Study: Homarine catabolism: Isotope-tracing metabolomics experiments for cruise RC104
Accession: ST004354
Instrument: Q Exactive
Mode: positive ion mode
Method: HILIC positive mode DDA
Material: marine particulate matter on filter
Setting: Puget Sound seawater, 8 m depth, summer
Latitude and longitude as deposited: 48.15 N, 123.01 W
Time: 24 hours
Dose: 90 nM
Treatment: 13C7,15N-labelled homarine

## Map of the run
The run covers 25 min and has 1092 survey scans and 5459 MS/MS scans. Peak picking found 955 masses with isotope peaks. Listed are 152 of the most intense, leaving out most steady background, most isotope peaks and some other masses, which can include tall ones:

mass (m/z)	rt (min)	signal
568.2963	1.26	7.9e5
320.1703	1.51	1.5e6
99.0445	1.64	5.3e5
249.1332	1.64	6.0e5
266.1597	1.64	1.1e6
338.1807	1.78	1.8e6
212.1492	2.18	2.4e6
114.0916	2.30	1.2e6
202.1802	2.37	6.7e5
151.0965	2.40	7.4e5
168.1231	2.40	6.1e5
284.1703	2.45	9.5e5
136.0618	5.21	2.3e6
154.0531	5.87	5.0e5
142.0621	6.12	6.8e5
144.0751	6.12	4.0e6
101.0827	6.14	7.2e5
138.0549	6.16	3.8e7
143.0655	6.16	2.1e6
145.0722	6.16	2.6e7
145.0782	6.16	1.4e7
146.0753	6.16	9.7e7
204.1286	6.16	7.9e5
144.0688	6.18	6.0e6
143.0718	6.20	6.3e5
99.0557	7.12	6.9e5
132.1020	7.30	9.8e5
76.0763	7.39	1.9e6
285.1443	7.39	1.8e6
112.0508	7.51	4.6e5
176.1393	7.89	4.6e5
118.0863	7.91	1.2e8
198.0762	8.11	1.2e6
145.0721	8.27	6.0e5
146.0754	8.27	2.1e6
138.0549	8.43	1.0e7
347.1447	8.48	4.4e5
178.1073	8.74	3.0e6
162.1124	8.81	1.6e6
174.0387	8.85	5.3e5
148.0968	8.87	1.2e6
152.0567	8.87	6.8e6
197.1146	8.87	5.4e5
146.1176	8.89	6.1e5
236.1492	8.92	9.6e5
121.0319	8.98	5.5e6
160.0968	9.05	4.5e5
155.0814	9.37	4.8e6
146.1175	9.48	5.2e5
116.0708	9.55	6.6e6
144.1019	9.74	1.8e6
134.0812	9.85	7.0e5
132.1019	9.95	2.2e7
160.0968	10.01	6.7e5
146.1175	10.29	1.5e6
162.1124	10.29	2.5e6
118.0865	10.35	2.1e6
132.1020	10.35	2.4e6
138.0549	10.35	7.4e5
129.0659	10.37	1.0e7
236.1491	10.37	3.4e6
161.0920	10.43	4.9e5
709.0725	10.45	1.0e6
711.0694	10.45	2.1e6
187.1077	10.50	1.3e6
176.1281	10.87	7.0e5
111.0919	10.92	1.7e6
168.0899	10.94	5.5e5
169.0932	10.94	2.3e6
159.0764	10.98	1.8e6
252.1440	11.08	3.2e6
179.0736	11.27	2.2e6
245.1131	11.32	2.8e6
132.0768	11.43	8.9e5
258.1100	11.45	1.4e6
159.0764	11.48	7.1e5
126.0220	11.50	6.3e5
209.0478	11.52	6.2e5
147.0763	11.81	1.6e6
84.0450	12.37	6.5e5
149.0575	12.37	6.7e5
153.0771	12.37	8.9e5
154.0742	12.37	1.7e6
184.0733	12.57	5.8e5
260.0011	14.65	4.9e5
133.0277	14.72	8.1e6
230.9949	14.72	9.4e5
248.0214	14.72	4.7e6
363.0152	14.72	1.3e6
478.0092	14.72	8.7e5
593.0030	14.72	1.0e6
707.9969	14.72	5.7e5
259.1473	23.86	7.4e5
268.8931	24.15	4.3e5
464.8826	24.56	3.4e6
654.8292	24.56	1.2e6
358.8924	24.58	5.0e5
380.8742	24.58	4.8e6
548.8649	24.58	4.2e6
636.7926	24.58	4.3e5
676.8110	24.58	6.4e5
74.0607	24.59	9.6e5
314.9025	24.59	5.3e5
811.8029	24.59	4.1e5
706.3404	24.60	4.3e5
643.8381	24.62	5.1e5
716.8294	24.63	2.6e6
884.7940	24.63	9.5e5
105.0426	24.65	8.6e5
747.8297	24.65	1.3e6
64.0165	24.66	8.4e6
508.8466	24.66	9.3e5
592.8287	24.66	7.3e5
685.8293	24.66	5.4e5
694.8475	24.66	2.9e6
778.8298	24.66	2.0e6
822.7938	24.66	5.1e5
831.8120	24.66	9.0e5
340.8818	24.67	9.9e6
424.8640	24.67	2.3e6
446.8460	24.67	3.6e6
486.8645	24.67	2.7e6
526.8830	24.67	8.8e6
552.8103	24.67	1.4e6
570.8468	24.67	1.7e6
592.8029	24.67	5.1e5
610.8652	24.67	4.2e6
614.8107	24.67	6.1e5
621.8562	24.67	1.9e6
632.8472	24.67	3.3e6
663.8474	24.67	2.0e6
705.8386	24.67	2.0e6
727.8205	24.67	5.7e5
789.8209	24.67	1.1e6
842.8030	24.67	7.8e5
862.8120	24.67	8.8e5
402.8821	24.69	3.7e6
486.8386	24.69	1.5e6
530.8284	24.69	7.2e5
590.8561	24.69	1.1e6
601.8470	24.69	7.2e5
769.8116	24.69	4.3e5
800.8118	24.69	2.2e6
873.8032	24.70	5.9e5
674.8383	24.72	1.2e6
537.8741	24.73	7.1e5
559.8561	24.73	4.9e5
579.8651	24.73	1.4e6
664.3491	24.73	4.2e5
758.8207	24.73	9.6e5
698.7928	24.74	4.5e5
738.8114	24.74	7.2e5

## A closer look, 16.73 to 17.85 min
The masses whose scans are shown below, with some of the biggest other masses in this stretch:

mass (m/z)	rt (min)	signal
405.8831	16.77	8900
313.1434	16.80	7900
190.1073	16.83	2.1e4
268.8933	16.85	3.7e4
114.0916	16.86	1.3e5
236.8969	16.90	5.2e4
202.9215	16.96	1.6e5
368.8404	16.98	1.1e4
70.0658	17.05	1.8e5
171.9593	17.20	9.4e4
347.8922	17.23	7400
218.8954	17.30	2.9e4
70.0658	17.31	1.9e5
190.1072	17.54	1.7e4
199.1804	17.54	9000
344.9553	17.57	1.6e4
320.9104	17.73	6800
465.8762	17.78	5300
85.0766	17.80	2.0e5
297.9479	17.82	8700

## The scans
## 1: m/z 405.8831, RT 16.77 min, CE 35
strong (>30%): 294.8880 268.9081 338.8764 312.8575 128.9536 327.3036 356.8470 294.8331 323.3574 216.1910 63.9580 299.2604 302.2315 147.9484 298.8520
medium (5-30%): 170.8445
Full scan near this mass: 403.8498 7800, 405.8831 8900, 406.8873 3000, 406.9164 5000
Likely inorganic or metal-containing ion.

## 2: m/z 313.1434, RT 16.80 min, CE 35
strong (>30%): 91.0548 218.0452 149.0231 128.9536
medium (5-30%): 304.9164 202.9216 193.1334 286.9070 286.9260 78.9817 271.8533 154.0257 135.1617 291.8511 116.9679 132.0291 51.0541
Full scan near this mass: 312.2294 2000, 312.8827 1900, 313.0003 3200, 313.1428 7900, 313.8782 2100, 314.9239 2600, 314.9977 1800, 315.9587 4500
Tentatively Benzyl butyl phthalate, CCCCOC(=O)c1ccccc1C(=O)OCc1ccccc1 or a related isomer (C19H20O4, [M+H]+).

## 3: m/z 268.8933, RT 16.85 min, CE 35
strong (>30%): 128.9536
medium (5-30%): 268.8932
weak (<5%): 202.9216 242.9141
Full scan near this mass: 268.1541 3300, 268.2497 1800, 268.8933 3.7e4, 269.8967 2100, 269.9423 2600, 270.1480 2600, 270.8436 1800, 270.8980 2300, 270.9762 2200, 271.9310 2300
Likely inorganic or metal-containing ion.

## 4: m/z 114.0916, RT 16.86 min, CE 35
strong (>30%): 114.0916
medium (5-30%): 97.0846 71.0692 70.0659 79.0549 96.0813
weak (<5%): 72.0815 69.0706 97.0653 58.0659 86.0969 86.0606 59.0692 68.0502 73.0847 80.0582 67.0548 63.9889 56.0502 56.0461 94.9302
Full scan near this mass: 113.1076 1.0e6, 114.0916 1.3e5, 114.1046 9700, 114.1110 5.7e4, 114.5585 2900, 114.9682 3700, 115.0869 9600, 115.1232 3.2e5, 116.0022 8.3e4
Likely formula C6H11NO ([M+H]+, ion C6H12NO+).
Chance of each structure:
- Caprolactam, OC1=NCCCCC1 as [M+H]+ 0.11
- 3-iminohexan-2-one, CCCC(=N)C(C)=O as [M+H]+ 0.11
- Aminocaproic acid, NCCCCCC(=O)O as [M+H-H2O]+ 0.09
- Leucine, CC(C)CC(N)C(=O)O as [M+H-H2O]+ 0.03
- none of these 0.66
Annotated peaks:
- 114.0916 precursor
- 97.0653 C6H9O+ loss of NH3
- 96.0813 C6H10N+ loss of H2O
- 86.0969 C5H12N+ loss of CO
- 86.0606 C4H8NO+ loss of C2H4
- 79.0549 C6H7+ loss of H2O + NH3
- 72.0815 C4H10N+ loss of C2H2O
- 70.0659 C4H8N+ loss of C2H4O
- 69.0706 C5H9+ loss of CH3NO
- 68.0502 C4H6N+ loss of C2H6O
- 67.0548 C5H7+ loss of CH5NO
- 58.0659 C3H8N+ loss of C3H4O
- 56.0502 C3H6N+ loss of C3H6O

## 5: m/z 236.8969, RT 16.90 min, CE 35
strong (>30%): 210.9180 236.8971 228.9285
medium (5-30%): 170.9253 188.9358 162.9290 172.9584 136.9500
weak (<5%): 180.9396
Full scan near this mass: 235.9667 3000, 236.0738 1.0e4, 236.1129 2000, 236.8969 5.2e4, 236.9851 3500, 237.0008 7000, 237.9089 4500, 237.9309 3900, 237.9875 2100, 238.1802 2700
Likely inorganic or metal-containing ion.

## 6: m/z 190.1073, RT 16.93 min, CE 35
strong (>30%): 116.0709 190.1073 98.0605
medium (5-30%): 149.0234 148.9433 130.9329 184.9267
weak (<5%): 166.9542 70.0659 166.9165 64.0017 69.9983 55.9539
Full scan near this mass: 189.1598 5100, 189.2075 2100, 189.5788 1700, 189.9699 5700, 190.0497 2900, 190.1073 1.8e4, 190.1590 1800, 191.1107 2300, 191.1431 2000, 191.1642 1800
Ion formula probably C8H16NO4+. This spectrum alone may not be enough to confirm it.
Annotated peaks:
- 190.1073 precursor
- 116.0709 C5H10NO2+ loss of C3H6O2
- 98.0605 C5H8NO+ loss of C3H8O3

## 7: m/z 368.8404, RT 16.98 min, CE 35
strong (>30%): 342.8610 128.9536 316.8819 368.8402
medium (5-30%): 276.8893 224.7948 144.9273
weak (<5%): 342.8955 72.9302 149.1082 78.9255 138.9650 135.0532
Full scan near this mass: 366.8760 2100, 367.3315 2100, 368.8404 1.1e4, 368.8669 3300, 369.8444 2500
Likely inorganic or metal-containing ion.

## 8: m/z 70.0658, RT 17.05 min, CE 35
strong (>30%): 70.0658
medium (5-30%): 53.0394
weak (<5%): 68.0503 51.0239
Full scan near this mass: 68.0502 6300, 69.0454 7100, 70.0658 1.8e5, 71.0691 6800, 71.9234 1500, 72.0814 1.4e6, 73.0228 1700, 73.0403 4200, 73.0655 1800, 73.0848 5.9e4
Ion formula probably C4H8N+.
Annotated peaks:
- 70.0658 precursor
- 53.0394 C4H5+ loss of NH3

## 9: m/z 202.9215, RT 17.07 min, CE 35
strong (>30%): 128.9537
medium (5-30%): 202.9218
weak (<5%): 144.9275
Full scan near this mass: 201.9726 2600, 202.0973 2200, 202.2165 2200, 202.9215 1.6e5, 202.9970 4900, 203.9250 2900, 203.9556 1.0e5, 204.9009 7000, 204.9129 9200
Likely inorganic or metal-containing ion.

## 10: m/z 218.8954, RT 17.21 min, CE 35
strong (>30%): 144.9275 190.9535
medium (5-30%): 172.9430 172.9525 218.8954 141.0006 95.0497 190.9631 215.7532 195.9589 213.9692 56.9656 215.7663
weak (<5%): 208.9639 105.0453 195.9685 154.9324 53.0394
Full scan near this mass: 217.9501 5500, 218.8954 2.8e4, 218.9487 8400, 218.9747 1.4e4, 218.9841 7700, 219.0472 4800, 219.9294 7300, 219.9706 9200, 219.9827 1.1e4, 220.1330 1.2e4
Likely inorganic or metal-containing ion. The spectrum may be mixed.

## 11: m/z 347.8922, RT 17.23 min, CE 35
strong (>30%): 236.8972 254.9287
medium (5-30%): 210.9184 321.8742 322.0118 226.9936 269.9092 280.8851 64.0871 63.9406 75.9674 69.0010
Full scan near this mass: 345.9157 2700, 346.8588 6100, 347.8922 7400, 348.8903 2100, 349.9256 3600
Likely inorganic or metal-containing ion.

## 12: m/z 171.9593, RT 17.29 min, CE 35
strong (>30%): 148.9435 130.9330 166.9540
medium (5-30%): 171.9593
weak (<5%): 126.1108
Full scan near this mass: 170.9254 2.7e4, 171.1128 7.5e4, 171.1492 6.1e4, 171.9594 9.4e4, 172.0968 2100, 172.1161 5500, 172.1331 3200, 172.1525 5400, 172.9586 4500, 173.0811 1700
Likely inorganic or metal-containing ion.

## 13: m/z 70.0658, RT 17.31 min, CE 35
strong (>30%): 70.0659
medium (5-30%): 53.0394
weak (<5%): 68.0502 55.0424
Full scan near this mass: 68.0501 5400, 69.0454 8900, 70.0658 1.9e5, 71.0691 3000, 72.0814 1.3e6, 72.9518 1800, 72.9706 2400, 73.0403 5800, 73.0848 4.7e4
Ion formula probably C4H8N+.
Annotated peaks:
- 70.0659 precursor
- 53.0394 C4H5+ loss of NH3

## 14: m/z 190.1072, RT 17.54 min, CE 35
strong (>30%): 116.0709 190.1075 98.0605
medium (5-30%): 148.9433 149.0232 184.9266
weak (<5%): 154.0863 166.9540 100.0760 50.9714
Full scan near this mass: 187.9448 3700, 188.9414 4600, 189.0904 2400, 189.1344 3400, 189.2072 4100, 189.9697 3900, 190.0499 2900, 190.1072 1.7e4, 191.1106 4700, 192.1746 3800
Small ions: 116.0709 C5H10NO2+, 98.0605 C5H8NO+.

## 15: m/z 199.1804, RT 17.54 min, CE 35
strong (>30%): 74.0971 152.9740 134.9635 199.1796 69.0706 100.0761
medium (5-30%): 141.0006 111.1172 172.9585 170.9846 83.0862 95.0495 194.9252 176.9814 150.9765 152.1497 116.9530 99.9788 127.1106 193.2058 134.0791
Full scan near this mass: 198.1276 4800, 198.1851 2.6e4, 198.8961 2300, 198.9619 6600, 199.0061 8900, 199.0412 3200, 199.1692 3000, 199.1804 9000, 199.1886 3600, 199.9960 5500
Small ions: 111.1172 C8H15+, 100.0761 C5H10NO+, 83.0862 C6H11+. The spectrum may be mixed.

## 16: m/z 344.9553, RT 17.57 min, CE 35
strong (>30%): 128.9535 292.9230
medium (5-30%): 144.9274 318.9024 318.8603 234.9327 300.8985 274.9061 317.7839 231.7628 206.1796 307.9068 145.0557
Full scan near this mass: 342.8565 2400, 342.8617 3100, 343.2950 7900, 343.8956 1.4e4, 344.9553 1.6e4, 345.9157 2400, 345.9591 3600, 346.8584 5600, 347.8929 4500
Likely inorganic or metal-containing ion.

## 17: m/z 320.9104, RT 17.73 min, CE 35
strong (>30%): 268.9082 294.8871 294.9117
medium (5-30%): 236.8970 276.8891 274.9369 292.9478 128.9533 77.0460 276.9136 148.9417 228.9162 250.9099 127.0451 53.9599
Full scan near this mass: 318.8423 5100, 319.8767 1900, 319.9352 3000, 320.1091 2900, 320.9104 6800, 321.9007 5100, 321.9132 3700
Likely inorganic or metal-containing ion.

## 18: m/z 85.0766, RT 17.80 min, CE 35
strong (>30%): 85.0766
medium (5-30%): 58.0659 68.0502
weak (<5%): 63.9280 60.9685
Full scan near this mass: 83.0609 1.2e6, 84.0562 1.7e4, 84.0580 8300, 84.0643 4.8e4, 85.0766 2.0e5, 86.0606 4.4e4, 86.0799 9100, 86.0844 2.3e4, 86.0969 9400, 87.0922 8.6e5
Likely formula C4H8N2 ([M+H]+, ion C4H9N2+).
Annotated peaks:
- 85.0766 precursor
- 68.0502 C4H6N+ loss of NH3
- 58.0659 C3H8N+ loss of HCN

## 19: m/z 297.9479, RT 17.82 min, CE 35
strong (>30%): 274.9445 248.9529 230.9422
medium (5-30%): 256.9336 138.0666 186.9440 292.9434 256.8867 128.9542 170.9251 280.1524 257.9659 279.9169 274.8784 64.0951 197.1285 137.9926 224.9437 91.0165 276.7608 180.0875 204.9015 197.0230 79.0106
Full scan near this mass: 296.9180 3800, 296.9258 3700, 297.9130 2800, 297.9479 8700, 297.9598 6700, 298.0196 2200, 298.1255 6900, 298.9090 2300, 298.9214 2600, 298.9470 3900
Likely inorganic or metal-containing ion. The spectrum may be mixed.

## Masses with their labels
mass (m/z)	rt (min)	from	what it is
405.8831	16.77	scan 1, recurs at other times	probably an inorganic or metal-containing ion (perhaps background, or a peak's tail)
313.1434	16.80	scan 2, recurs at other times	tentatively Benzyl butyl phthalate or an isomer, C19H20O4 [M+H]+, usually a lab contaminant (perhaps background, or a peak's tail)
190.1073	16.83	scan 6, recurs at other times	tentatively C8H16NO4+ (perhaps background, or a peak's tail)
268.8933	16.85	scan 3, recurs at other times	probably an inorganic or metal-containing ion (perhaps background, or a peak's tail)
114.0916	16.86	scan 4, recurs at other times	probably C6H11NO [M+H]+ (perhaps background, or a peak's tail)
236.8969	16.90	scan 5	probably an inorganic or metal-containing ion
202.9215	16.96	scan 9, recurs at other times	probably an inorganic or metal-containing ion (perhaps background, or a peak's tail)
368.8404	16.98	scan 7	probably an inorganic or metal-containing ion
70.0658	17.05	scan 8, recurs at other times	tentatively C4H8N+ (perhaps background, or a peak's tail)
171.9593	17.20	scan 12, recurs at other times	probably an inorganic or metal-containing ion (perhaps background, or a peak's tail)
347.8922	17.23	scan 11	probably an inorganic or metal-containing ion
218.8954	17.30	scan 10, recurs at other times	probably an inorganic or metal-containing ion (perhaps background, or a peak's tail)
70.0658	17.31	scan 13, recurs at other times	tentatively C4H8N+ (perhaps background, or a peak's tail)
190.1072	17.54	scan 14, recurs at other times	unassigned (perhaps background, or a peak's tail)
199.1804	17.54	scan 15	unassigned
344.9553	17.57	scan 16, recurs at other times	probably an inorganic or metal-containing ion (perhaps background, or a peak's tail)
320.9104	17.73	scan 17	probably an inorganic or metal-containing ion
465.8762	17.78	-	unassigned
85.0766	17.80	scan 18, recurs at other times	probably C4H8N2 [M+H]+ (perhaps background, or a peak's tail)
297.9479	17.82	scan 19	probably an inorganic or metal-containing ion